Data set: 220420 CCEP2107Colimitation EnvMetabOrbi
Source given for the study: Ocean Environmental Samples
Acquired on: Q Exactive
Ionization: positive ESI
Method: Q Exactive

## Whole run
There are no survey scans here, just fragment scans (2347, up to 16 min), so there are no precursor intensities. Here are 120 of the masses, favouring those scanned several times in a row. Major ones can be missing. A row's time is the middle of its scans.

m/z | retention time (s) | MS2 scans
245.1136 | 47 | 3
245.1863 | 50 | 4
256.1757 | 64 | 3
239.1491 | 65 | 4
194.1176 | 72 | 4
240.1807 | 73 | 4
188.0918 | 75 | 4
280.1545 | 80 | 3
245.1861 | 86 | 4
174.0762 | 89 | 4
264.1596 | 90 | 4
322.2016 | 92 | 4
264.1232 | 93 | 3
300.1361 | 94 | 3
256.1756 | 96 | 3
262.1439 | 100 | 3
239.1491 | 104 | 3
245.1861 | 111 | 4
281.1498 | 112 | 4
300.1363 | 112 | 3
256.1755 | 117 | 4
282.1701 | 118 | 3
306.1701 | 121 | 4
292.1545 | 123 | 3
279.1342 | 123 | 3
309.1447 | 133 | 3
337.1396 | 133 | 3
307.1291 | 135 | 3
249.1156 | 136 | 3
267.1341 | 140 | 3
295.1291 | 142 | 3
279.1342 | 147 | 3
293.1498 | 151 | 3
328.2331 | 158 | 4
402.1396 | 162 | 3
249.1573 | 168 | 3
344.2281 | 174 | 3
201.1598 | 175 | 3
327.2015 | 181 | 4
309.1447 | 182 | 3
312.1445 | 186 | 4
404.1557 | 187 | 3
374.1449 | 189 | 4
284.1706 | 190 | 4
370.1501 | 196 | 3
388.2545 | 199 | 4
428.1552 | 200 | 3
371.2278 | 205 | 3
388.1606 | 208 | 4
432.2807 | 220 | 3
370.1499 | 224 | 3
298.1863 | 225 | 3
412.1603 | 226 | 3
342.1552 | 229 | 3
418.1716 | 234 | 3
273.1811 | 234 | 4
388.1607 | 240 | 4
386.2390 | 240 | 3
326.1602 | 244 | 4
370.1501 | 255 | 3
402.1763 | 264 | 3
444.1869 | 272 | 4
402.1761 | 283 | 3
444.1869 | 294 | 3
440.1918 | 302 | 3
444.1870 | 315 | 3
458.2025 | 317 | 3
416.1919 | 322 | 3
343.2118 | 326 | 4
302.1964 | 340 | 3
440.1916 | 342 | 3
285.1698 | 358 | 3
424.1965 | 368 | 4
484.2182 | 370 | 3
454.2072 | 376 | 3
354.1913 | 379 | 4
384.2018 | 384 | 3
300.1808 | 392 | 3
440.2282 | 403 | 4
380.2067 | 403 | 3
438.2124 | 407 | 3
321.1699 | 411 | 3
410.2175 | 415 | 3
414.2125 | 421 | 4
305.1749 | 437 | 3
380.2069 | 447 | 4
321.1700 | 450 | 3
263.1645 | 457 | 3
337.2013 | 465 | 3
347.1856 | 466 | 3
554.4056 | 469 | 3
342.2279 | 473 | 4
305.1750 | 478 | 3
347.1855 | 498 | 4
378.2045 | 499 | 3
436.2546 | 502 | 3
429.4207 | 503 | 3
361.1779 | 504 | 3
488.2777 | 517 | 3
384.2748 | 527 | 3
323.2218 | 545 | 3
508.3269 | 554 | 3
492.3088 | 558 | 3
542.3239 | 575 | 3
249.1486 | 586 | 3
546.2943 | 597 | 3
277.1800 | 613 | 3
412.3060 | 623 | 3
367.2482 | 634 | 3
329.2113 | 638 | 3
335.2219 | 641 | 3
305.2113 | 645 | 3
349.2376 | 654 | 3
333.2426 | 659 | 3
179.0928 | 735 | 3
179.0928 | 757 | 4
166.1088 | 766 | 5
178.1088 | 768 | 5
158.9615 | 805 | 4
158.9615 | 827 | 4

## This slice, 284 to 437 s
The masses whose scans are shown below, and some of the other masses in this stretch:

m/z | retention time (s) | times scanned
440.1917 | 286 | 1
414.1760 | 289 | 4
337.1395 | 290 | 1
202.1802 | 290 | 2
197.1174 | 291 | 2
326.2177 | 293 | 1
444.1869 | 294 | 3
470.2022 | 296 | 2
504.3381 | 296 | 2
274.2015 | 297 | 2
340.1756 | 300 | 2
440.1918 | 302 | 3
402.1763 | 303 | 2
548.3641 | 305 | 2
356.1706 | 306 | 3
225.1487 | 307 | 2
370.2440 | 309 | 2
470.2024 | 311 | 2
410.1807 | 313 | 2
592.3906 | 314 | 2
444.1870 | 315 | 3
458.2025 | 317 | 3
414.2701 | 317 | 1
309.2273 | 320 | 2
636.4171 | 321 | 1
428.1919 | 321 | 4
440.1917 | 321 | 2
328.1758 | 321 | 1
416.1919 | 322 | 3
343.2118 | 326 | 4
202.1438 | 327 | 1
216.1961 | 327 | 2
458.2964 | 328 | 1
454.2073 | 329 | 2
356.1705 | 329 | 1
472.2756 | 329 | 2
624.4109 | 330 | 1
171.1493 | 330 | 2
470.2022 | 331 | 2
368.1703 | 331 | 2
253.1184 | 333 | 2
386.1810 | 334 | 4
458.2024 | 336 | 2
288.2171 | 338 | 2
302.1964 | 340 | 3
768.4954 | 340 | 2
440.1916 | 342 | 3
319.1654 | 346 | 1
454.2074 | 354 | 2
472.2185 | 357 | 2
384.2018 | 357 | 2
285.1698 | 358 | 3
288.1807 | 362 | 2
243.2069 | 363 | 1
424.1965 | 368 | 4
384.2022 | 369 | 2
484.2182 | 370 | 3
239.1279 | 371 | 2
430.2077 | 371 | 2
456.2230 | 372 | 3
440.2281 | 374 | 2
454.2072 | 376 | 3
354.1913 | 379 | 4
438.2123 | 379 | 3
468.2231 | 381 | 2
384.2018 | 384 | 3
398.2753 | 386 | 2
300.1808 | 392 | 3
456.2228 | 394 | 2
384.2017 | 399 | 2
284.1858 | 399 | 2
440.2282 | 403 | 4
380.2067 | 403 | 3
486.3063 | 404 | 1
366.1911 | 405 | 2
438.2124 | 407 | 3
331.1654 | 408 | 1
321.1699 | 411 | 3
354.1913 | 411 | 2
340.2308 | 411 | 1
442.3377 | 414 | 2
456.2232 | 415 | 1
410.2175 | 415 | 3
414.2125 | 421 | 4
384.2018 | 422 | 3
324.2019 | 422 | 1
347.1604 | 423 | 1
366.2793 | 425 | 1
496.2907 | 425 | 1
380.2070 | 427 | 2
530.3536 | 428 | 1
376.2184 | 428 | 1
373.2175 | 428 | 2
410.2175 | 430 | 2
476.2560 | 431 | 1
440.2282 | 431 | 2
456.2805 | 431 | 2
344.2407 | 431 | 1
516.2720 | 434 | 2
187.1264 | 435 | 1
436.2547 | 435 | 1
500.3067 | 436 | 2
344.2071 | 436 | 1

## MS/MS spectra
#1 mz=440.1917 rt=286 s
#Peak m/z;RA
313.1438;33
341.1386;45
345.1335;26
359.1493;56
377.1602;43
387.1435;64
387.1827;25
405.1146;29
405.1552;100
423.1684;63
Ion C21H30NO9+, likely [M+NH4]+ of C21H26O9; structure open.
Annotated peaks:
m/z 313.1438 C19H21O4+
m/z 341.1386 C20H21O5+
m/z 345.1335 C19H21O6+
m/z 359.1493 C20H23O6+
m/z 377.1602 C20H25O7+ (loss of CH5NO2)
m/z 387.1435 C21H23O7+ (loss of 2 H2O + NH3)
m/z 405.1552 C21H25O8+ (loss of H2O + NH3)

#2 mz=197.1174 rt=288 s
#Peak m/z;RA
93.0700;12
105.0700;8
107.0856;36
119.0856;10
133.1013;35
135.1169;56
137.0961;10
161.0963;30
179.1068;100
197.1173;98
Putatively Loliolide (C11H16O3, [M+H]+): CC1(C)CC(O)CC2(C)OC(=O)C=C12.
Annotated peaks:
m/z 93.0700 C7H9+ (loss of C4H8O3)
m/z 105.0700 C8H9+ (loss of C3H8O3)
m/z 107.0856 C8H11+ (loss of C3H6O3)
m/z 119.0856 C9H11+ (loss of C2H6O3)
m/z 133.1013 C10H13+ (loss of CH2O2 + H2O)
m/z 135.1169 C10H15+ (loss of CH2O3)
m/z 137.0961 C9H13O+ (loss of C2H4O2)
m/z 161.0963 C11H13O+ (loss of 2 H2O)
m/z 179.1068 C11H15O2+ (loss of H2O)
m/z 197.1173 C11H17O3+ (precursor)

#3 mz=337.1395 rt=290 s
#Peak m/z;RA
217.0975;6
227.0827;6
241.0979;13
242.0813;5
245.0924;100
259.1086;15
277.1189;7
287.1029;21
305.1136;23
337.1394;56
The ion is C16H21N2O6+.
Annotated peaks:
m/z 217.0975 C12H13N2O2+ (loss of C4H8O4)
m/z 227.0827 C13H11N2O2+
m/z 241.0979 C14H13N2O2+
m/z 242.0813 C14H12NO3+
m/z 245.0924 C13H13N2O3+ (loss of C3H8O3)
m/z 259.1086 C14H15N2O3+ (loss of C2H6O3)
m/z 277.1189 C14H17N2O4+ (loss of C2H4O2)
m/z 287.1029 C15H15N2O4+
m/z 305.1136 C15H17N2O5+ (loss of CH4O)
m/z 337.1394 C16H21N2O6+ (precursor)

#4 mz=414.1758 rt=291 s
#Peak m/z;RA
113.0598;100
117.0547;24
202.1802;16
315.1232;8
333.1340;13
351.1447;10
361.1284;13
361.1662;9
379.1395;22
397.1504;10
Ion C19H28NO9+, likely [M+NH4]+ of C19H24O9; structure open.
Annotated peaks:
m/z 113.0598 C6H9O2+
m/z 117.0547 C5H9O3+
m/z 202.1802 C11H24NO2+
m/z 315.1232 C18H19O5+
m/z 333.1340 C18H21O6+
m/z 351.1447 C18H23O7+ (loss of CH5NO2)
m/z 361.1284 C19H21O7+ (loss of 2 H2O + NH3)
m/z 379.1395 C19H23O8+ (loss of H2O + NH3)
m/z 397.1504 C19H25O9+ (loss of NH3)

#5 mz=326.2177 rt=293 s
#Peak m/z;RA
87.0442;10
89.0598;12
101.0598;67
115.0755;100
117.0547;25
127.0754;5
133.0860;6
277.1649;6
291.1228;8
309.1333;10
Ion C14H32NO7+, likely [M+NH4]+ of C14H28O7; structure open.
Annotated peaks:
m/z 87.0442 C4H7O2+
m/z 89.0598 C4H9O2+
m/z 101.0598 C5H9O2+
m/z 115.0755 C6H11O2+
m/z 117.0547 C5H9O3+
m/z 127.0754 C7H11O2+
m/z 133.0860 C6H13O3+ (loss of C8H19NO4)
m/z 277.1649 C13H25O6+

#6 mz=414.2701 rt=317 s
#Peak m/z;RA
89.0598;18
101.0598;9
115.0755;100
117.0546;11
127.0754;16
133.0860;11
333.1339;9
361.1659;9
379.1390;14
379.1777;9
Ion C18H40NO9+, likely [M+NH4]+ of C18H36O9; structure open.
Annotated peaks:
m/z 89.0598 C4H9O2+
m/z 101.0598 C5H9O2+
m/z 115.0755 C6H11O2+
m/z 117.0546 C5H9O3+
m/z 127.0754 C7H11O2+
m/z 133.0860 C6H13O3+

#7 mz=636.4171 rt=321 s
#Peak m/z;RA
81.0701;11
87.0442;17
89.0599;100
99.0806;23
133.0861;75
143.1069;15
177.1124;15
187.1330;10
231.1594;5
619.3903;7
Ion C28H62NO14+, likely [M+NH4]+ of C28H58O14; structure open.
Annotated peaks:
m/z 81.0701 C6H9+
m/z 87.0442 C4H7O2+
m/z 89.0599 C4H9O2+
m/z 99.0806 C6H11O+
m/z 133.0861 C6H13O3+
m/z 143.1069 C8H15O2+
m/z 177.1124 C8H17O4+
m/z 187.1330 C10H19O3+
m/z 231.1594 C12H23O4+
m/z 619.3903 C28H59O14+ (loss of NH3)

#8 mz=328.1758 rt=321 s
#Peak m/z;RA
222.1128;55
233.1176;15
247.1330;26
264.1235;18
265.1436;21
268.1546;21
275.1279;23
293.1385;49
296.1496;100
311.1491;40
The ion is C16H26NO6+.
Annotated peaks:
m/z 222.1128 C12H16NO3+ (loss of C4H10O3)
m/z 233.1176 C14H17O3+
m/z 247.1330 C15H19O3+
m/z 264.1235 C14H18NO4+
m/z 265.1436 C15H21O4+ (loss of CH5NO2)
m/z 268.1546 C14H22NO4+ (loss of C2H4O2)
m/z 275.1279 C16H19O4+ (loss of 2 H2O + NH3)
m/z 293.1385 C16H21O5+ (loss of H2O + NH3)
m/z 296.1496 C15H22NO5+ (loss of CH4O)
m/z 311.1491 C16H23O6+ (loss of NH3)

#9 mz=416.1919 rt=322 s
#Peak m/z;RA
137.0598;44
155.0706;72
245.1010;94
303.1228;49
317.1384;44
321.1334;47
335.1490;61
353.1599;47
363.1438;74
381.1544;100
Ion C19H30NO9+, likely [M+NH4]+ of C19H26O9; structure open.
Annotated peaks:
m/z 137.0598 C8H9O2+
m/z 155.0706 C8H11O3+
m/z 303.1228 C17H19O5+
m/z 317.1384 C18H21O5+
m/z 321.1334 C17H21O6+
m/z 335.1490 C18H23O6+
m/z 353.1599 C18H25O7+ (loss of CH5NO2)
m/z 363.1438 C19H23O7+ (loss of 2 H2O + NH3)
m/z 381.1544 C19H25O8+ (loss of H2O + NH3)

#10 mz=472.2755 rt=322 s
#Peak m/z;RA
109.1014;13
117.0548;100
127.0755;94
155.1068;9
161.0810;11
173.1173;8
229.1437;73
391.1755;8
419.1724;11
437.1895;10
Ion C20H42NO11+, likely [M+NH4]+ of C20H38O11; structure open.
Annotated peaks:
m/z 109.1014 C8H13+
m/z 117.0548 C5H9O3+
m/z 127.0755 C7H11O2+
m/z 155.1068 C9H15O2+
m/z 161.0810 C7H13O4+
m/z 173.1173 C9H17O3+
m/z 229.1437 C12H21O4+

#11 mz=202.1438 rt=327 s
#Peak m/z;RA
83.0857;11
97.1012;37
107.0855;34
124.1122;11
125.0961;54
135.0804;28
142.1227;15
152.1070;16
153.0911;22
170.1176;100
The ion is C10H20NO3+.
Annotated peaks:
m/z 83.0857 C6H11+ (loss of C4H9NO3)
m/z 97.1012 C7H13+ (loss of C3H7NO3)
m/z 107.0855 C8H11+
m/z 124.1122 C8H14N+ (loss of C2H6O3)
m/z 125.0961 C8H13O+ (loss of C2H7NO2)
m/z 135.0804 C9H11O+
m/z 142.1227 C8H16NO+ (loss of C2H4O2)
m/z 152.1070 C9H14NO+
m/z 153.0911 C9H13O2+
m/z 170.1176 C9H16NO2+ (loss of CH4O)

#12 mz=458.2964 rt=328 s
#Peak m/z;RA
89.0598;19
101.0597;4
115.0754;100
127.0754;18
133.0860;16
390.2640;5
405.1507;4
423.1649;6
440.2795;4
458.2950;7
Ion C20H44NO10+, likely [M+NH4]+ of C20H40O10; structure open.
Annotated peaks:
m/z 89.0598 C4H9O2+
m/z 115.0754 C6H11O2+
m/z 127.0754 C7H11O2+
m/z 133.0860 C6H13O3+
m/z 458.2950 C20H44NO10+ (precursor)

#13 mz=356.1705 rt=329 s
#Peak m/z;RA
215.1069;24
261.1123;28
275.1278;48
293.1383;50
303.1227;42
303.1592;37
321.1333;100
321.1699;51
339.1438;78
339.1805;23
Ion C17H26NO7+, likely [M+NH4]+ of C17H22O7; structure open.
Annotated peaks:
m/z 215.1069 C14H15O2+
m/z 261.1123 C15H17O4+
m/z 275.1278 C16H19O4+
m/z 293.1383 C16H21O5+ (loss of CH5NO2)
m/z 303.1227 C17H19O5+ (loss of 2 H2O + NH3)
m/z 321.1333 C17H21O6+ (loss of H2O + NH3)
m/z 339.1438 C17H23O7+ (loss of NH3)

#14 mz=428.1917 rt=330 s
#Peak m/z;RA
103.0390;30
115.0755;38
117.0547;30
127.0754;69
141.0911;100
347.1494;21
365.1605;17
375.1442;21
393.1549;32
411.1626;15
The ion is C20H30NO9+.
Annotated peaks:
m/z 103.0390 C4H7O3+
m/z 115.0755 C6H11O2+
m/z 117.0547 C5H9O3+
m/z 127.0754 C7H11O2+
m/z 141.0911 C8H13O2+
m/z 347.1494 C19H23O6+
m/z 365.1605 C19H25O7+ (loss of CH5NO2)
m/z 375.1442 C20H23O7+ (loss of 2 H2O + NH3)
m/z 393.1549 C20H25O8+ (loss of H2O + NH3)

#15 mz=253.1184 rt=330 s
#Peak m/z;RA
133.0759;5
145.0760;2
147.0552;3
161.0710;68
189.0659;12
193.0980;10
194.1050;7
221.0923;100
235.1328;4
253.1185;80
Ion C12H17N2O4+, likely [M+H]+ of C12H16N2O4; structure open.
Annotated peaks:
m/z 133.0759 C8H9N2+ (loss of C4H8O4)
m/z 161.0710 C9H9N2O+ (loss of C3H8O3)
m/z 189.0659 C10H9N2O2+
m/z 193.0980 C10H13N2O2+ (loss of C2H4O2)
m/z 221.0923 C11H13N2O3+ (loss of CH4O)
m/z 253.1185 C12H17N2O4+ (precursor)
Chance of each structure for C12H16N2O4 [M+H]+:
methyl 3-[5-(3-methoxy-3-oxopropyl)pyrazin-2-yl]propanoate, COC(=O)CCc1cnc(CCC(=O)OC)cn1: 0.11
something else: 0.89

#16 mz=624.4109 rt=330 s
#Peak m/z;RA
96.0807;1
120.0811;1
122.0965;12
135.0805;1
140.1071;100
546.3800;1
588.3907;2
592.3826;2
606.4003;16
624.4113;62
Formula C34H57NO9 ([M+H]+), rings plus double bonds: 7. No structure assigned.
Annotated peaks:
m/z 122.0965 C8H12N+
m/z 140.1071 C8H14NO+
m/z 606.4003 C34H56NO8+ (loss of H2O)
m/z 624.4113 C34H58NO9+ (precursor)

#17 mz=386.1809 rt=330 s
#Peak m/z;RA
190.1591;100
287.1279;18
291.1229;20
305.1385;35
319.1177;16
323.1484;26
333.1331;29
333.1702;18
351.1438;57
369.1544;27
The ion is C18H28NO8+.
Annotated peaks:
m/z 190.1591 C13H20N+ (loss of C5H8O8)
m/z 287.1279 C17H19O4+
m/z 291.1229 C16H19O5+
m/z 305.1385 C17H21O5+
m/z 319.1177 C17H19O6+
m/z 323.1484 C17H23O6+ (loss of CH5NO2)
m/z 333.1331 C18H21O6+ (loss of 2 H2O + NH3)
m/z 351.1438 C18H23O7+ (loss of H2O + NH3)
m/z 369.1544 C18H25O8+ (loss of NH3)

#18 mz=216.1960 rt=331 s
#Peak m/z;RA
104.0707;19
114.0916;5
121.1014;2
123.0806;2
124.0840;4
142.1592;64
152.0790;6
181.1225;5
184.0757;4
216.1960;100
Ion C12H26NO2+, likely [M+H]+ of C12H25NO2; structure open. Likely class: Carboxylic acids and derivatives.
Annotated peaks:
m/z 104.0707 C4H10NO2+ (loss of C8H16)
m/z 114.0916 C6H12NO+ (loss of C6H14O)
m/z 142.1592 C9H20N+ (loss of C3H6O2)
m/z 216.1960 C12H26NO2+ (precursor)

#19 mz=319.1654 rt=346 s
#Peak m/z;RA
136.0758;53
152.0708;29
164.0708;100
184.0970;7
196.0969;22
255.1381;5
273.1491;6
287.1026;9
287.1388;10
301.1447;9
Ion C17H23N2O4+, likely [M+H]+ of C17H22N2O4; structure open.
Annotated peaks:
m/z 136.0758 C8H10NO+ (loss of C9H13NO3)
m/z 152.0708 C8H10NO2+ (loss of C9H13NO2)
m/z 164.0708 C9H10NO2+ (loss of C8H13NO2)
m/z 184.0970 C9H14NO3+ (loss of C8H9NO)
m/z 196.0969 C10H14NO3+ (loss of C7H9NO)
m/z 287.1388 C16H19N2O3+ (loss of CH4O)

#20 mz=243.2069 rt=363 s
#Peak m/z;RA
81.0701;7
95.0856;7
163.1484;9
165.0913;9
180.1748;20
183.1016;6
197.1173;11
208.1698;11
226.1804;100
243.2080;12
Ion C13H27N2O2+, likely [M+H]+ of C13H26N2O2; structure open.
Annotated peaks:
m/z 81.0701 C6H9+ (loss of C7H18N2O2)
m/z 95.0856 C7H11+ (loss of C6H16N2O2)
m/z 163.1484 C12H19+
m/z 180.1748 C12H22N+ (loss of CH5NO2)
m/z 208.1698 C13H22NO+ (loss of H2O + NH3)
m/z 226.1804 C13H24NO2+ (loss of NH3)
m/z 243.2080 C13H27N2O2+ (precursor)
Chance of each structure for C13H26N2O2 [M+H]+:
tridecanediamide, NC(=O)CCCCCCCCCCCC(N)=O: 0.39
something else: 0.61

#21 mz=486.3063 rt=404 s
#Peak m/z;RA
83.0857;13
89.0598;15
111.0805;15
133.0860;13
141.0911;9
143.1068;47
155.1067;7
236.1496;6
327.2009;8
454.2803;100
Ion C25H44NO8+, likely [M+H]+ of C25H43NO8; structure open.
Annotated peaks:
m/z 83.0857 C6H11+
m/z 89.0598 C4H9O2+
m/z 111.0805 C7H11O+
m/z 133.0860 C6H13O3+
m/z 141.0911 C8H13O2+
m/z 143.1068 C8H15O2+
m/z 155.1067 C9H15O2+
m/z 236.1496 C10H22NO5+
m/z 327.2009 C14H31O8+ (loss of C11H13N)
m/z 454.2803 C24H40NO7+ (loss of CH4O)

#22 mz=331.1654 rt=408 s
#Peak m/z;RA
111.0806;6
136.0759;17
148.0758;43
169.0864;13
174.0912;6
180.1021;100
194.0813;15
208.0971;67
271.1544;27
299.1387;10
The ion is C18H23N2O4+.
Annotated peaks:
m/z 111.0806 C7H11O+
m/z 136.0759 C8H10NO+ (loss of C10H13NO3)
m/z 148.0758 C9H10NO+ (loss of C9H13NO3)
m/z 169.0864 C9H13O3+ (loss of C9H10N2O)
m/z 174.0912 C11H12NO+ (loss of C7H11NO3)
m/z 180.1021 C10H14NO2+ (loss of C8H9NO2)
m/z 194.0813 C10H12NO3+ (loss of C8H11NO)
m/z 208.0971 C11H14NO3+ (loss of C7H9NO)
m/z 299.1387 C17H19N2O3+ (loss of CH4O)

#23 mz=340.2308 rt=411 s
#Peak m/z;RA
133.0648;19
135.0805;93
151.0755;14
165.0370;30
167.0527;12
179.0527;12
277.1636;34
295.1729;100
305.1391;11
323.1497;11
The ion is C19H34NO2S+.
Annotated peaks:
m/z 133.0648 C9H9O+
m/z 135.0805 C9H11O+
m/z 151.0755 C9H11O2+ (loss of C10H23NS)
m/z 165.0370 C9H9OS+
m/z 167.0527 C9H11OS+ (loss of C10H23NO)
m/z 179.0527 C10H11OS+
m/z 295.1729 C17H27O2S+ (loss of C2H7N)

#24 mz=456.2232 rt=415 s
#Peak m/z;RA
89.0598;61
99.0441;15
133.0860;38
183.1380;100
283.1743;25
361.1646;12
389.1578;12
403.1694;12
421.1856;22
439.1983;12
Ion C22H34NO9+, likely [M+NH4]+ of C22H30O9; structure open.
Annotated peaks:
m/z 89.0598 C4H9O2+
m/z 99.0441 C5H7O2+
m/z 133.0860 C6H13O3+
m/z 183.1380 C11H19O2+
m/z 361.1646 C20H25O6+
m/z 421.1856 C22H29O8+ (loss of H2O + NH3)

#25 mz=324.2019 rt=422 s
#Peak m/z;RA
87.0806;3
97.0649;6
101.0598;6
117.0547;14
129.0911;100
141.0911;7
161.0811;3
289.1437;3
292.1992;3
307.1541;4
Ion C14H30NO7+, likely [M+NH4]+ of C14H26O7; structure open.
Annotated peaks:
m/z 97.0649 C6H9O+
m/z 101.0598 C5H9O2+
m/z 117.0547 C5H9O3+
m/z 129.0911 C7H13O2+ (loss of C7H17NO5)
m/z 141.0911 C8H13O2+

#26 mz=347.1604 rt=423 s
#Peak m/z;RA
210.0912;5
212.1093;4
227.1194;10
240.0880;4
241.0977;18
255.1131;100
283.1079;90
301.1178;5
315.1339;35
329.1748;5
Ion C18H23N2O5+, likely [M+H]+ of C18H22N2O5; structure open.
Annotated peaks:
m/z 210.0912 C14H12NO+ (loss of C4H11NO4)
m/z 241.0977 C14H13N2O2+ (loss of C4H10O3)
m/z 255.1131 C15H15N2O2+ (loss of C3H8O3)
m/z 283.1079 C16H15N2O3+
m/z 301.1178 C16H17N2O4+ (loss of C2H6O)
m/z 315.1339 C17H19N2O4+ (loss of CH4O)

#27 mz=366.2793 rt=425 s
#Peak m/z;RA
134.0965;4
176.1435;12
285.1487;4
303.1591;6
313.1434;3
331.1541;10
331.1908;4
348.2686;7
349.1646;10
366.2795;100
Losses from the precursor: H2O to 348.2686. Fragments with one fitting formula: 134.0965 C9H12N+. No confident formula. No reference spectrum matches.

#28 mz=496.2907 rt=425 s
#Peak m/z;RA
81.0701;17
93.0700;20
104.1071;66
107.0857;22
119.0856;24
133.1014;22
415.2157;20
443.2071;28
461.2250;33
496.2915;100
Best ion formula, uncertain: C26H42NO8+.
Annotated peaks:
m/z 81.0701 C6H9+
m/z 93.0700 C7H9+
m/z 104.1071 C5H14NO+
m/z 107.0857 C8H11+
m/z 119.0856 C9H11+
m/z 133.1014 C10H13+
m/z 496.2915 C26H42NO8+ (precursor)

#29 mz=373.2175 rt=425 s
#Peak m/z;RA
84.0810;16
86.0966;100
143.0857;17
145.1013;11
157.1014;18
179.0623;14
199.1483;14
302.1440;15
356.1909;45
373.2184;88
Losses from the precursor: NH3 to 356.1909. Fragments with one fitting formula: 157.1014 C12H13+, 145.1013 C11H13+, 143.0857 C11H11+, 86.0966 C5H12N+, 84.0810 C5H10N+. No confident formula. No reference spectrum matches.

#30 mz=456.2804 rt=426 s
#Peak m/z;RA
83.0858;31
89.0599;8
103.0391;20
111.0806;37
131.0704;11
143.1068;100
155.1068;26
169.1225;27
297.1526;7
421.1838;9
Ion C20H42NO10+, likely [M+NH4]+ of C20H38O10; structure open.
Annotated peaks:
m/z 83.0858 C6H11+
m/z 89.0599 C4H9O2+
m/z 103.0391 C4H7O3+
m/z 111.0806 C7H11O+
m/z 131.0704 C6H11O3+
m/z 143.1068 C8H15O2+
m/z 155.1068 C9H15O2+
m/z 169.1225 C10H17O2+

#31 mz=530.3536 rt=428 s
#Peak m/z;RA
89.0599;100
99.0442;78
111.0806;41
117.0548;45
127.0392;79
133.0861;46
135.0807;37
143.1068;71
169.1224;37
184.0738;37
Fragments with one fitting formula: 169.1224 C10H17O2+, 143.1068 C8H15O2+, 135.0807 C9H11O+, 133.0861 C6H13O3+, 127.0392 C6H7O3+, 117.0548 C5H9O3+, 111.0806 C7H11O+, 99.0442 C5H7O2+, 89.0599 C4H9O2+. No confident formula. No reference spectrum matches.

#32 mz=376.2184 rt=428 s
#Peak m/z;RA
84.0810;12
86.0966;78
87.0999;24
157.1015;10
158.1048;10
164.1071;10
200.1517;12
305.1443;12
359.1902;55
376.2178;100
Fragments with one fitting formula: 164.1071 C10H14NO+, 157.1015 C12H13+, 86.0966 C5H12N+, 84.0810 C5H10N+. No confident formula. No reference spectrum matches.

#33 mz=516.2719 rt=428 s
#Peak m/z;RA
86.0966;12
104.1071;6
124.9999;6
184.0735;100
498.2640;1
Tentatively the lipid LPC 17:5;O (C25H42NO8P, [M+H]+). A better scan would help confirm this.
Annotated peaks:
m/z 86.0966 C5H12N+
m/z 104.1071 C5H14NO+
m/z 124.9999 C2H6O4P+
m/z 184.0735 C5H15NO4P+

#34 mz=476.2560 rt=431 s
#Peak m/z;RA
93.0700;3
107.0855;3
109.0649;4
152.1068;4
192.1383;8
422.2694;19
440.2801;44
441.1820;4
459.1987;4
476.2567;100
Losses from the precursor: HCl to 440.2801. Fragments with one fitting formula: 152.1068 C9H14NO+, 109.0649 C7H9O+, 107.0855 C8H11+, 93.0700 C7H9+. No confident formula. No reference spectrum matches.

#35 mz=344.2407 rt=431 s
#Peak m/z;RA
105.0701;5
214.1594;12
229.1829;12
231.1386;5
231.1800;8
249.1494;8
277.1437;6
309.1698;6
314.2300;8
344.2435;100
Losses from the precursor: CH2O to 314.2300. Fragments with one fitting formula: 105.0701 C8H9+. No confident formula. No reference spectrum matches.

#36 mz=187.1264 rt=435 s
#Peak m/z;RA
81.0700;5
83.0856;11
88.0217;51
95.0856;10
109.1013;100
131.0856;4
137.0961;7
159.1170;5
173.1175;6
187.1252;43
Ion C9H19N2S+, likely [M+H]+ of C9H18N2S; structure open.
Annotated peaks:
m/z 81.0700 C6H9+ (loss of C3H10N2S)
m/z 83.0856 C6H11+ (loss of C3H8N2S)
m/z 88.0217 C3H6NS+ (loss of C6H13N)
m/z 95.0856 C7H11+ (loss of C2H8N2S)
m/z 109.1013 C8H13+ (loss of CH6N2S)
m/z 187.1252 C9H19N2S+ (precursor)
Chance of each structure for C9H18N2S [M+H]+:
3-cyclohexyl-1,1-dimethylthiourea, CN(C)C(=S)NC1CCCCC1: 0.38
something else: 0.62

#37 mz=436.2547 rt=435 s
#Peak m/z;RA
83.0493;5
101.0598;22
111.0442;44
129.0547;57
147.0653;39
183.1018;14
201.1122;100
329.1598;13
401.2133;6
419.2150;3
[M+NH4]+ of C20H34O9, probably (AA-BD)2 linear, O=C(O)CCCCC(=O)OCCCCOC(=O)CCCCC(=O)OCCCCO.
Annotated peaks:
m/z 83.0493 C5H7O+
m/z 101.0598 C5H9O2+
m/z 111.0442 C6H7O2+
m/z 129.0547 C6H9O3+
m/z 147.0653 C6H11O4+
m/z 183.1018 C10H15O3+
m/z 201.1122 C10H17O4+
Chance of each structure for C20H34O9 [M+NH4]+:
(AA-BD)2 linear, O=C(O)CCCCC(=O)OCCCCOC(=O)CCCCC(=O)OCCCCO: 0.81
something else: 0.19

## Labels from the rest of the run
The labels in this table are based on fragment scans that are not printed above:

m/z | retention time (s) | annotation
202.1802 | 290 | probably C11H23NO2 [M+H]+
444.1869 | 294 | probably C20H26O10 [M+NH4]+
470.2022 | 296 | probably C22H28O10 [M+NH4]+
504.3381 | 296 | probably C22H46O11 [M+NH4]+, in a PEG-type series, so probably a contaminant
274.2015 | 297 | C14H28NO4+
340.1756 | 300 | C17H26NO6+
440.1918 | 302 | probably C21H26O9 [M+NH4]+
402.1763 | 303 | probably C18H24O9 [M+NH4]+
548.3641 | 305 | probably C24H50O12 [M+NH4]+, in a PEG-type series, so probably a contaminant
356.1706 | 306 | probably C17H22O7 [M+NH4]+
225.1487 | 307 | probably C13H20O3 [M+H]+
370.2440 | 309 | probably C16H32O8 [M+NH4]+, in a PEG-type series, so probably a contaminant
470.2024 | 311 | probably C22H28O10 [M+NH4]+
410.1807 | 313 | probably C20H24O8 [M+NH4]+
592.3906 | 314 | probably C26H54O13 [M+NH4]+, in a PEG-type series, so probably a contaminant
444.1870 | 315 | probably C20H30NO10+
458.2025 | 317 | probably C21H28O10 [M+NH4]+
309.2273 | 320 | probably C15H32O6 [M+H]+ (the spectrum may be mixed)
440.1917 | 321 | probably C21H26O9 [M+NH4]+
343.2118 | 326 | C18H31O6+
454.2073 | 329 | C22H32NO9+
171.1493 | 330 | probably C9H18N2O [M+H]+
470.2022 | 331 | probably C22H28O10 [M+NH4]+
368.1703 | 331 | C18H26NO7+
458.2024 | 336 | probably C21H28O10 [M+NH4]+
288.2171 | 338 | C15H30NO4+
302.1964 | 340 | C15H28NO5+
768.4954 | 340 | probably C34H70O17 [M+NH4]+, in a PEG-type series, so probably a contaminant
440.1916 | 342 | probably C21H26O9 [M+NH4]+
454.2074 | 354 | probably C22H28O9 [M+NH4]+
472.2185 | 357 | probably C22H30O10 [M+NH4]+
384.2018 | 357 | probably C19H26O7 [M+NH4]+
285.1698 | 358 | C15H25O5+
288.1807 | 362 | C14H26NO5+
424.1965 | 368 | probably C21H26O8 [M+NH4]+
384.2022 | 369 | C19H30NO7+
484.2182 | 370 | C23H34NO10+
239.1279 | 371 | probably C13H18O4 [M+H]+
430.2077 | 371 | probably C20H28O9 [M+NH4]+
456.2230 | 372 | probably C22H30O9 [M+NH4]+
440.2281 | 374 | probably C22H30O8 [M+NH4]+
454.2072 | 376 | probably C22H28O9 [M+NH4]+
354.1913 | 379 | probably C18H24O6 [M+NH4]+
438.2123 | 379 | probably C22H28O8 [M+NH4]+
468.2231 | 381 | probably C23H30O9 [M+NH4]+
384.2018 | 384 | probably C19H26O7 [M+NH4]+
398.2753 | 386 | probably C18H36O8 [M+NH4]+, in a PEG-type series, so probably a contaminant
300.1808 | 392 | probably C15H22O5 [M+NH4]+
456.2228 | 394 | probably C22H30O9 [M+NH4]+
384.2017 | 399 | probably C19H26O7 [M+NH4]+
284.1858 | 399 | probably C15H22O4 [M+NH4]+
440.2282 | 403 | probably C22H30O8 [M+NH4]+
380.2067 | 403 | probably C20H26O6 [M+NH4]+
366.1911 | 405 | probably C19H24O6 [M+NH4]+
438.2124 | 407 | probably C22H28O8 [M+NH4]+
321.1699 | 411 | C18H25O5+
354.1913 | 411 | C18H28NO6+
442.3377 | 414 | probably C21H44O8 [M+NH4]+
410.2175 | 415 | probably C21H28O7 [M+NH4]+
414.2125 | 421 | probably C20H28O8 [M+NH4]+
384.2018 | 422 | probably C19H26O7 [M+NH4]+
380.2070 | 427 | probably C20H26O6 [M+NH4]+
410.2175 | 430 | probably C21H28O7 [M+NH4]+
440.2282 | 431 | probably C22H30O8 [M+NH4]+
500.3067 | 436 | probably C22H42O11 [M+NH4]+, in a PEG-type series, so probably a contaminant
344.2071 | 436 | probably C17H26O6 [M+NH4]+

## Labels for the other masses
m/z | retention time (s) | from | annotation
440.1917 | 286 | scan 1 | probably C21H26O9 [M+NH4]+
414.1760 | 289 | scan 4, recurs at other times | probably C19H24O9 [M+NH4]+ (perhaps background, or a peak's tail)
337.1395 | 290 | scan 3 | C16H21N2O6+
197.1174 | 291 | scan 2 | putatively Loliolide, C11H16O3 [M+H]+
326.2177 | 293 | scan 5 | probably C14H28O7 [M+NH4]+, in a PEG-type series, so probably a contaminant
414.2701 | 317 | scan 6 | probably C18H36O9 [M+NH4]+, in a PEG-type series, so probably a contaminant
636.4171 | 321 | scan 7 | probably C28H58O14 [M+NH4]+, in a PEG-type series, so probably a contaminant
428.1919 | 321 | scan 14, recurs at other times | C20H30NO9+ (perhaps background, or a peak's tail)
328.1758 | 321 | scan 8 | C16H26NO6+
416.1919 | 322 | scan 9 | probably C19H26O9 [M+NH4]+
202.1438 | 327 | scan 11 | C10H20NO3+
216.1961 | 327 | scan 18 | probably C12H25NO2 [M+H]+
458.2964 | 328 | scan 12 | probably C20H40O10 [M+NH4]+, in a PEG-type series, so probably a contaminant
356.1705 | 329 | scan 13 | probably C17H22O7 [M+NH4]+
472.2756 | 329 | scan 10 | probably C20H38O11 [M+NH4]+
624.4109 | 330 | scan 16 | probably C34H57NO9 [M+H]+
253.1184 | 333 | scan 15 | probably C12H16N2O4 [M+H]+
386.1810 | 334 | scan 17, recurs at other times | C18H28NO8+ (perhaps background, or a peak's tail)
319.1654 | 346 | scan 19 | probably C17H22N2O4 [M+H]+
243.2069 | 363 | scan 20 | probably C13H26N2O2 [M+H]+
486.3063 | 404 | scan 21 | probably C25H43NO8 [M+H]+
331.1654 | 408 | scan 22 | C18H23N2O4+
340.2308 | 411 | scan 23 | C19H34NO2S+
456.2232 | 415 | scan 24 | probably C22H30O9 [M+NH4]+
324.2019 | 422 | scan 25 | probably C14H26O7 [M+NH4]+, in a PEG-type series, so probably a contaminant
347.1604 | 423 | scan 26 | probably C18H22N2O5 [M+H]+
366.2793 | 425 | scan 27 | unassigned
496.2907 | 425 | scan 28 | tentatively C26H42NO8+
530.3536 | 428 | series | likely an ethoxylated polymer, in a series with steps of C2H4O
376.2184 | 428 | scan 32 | unassigned
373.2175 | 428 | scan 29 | unassigned
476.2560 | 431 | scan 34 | unassigned
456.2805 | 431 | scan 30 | probably C20H38O10 [M+NH4]+, in a PEG-type series, so probably a contaminant
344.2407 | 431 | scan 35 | unassigned
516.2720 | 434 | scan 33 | tentatively LPC 17:5;O, C25H42NO8P [M+H]+
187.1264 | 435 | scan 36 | probably C9H18N2S [M+H]+
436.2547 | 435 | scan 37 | likely (AA-BD)2 linear, C20H34O9 [M+NH4]+, usually a lab contaminant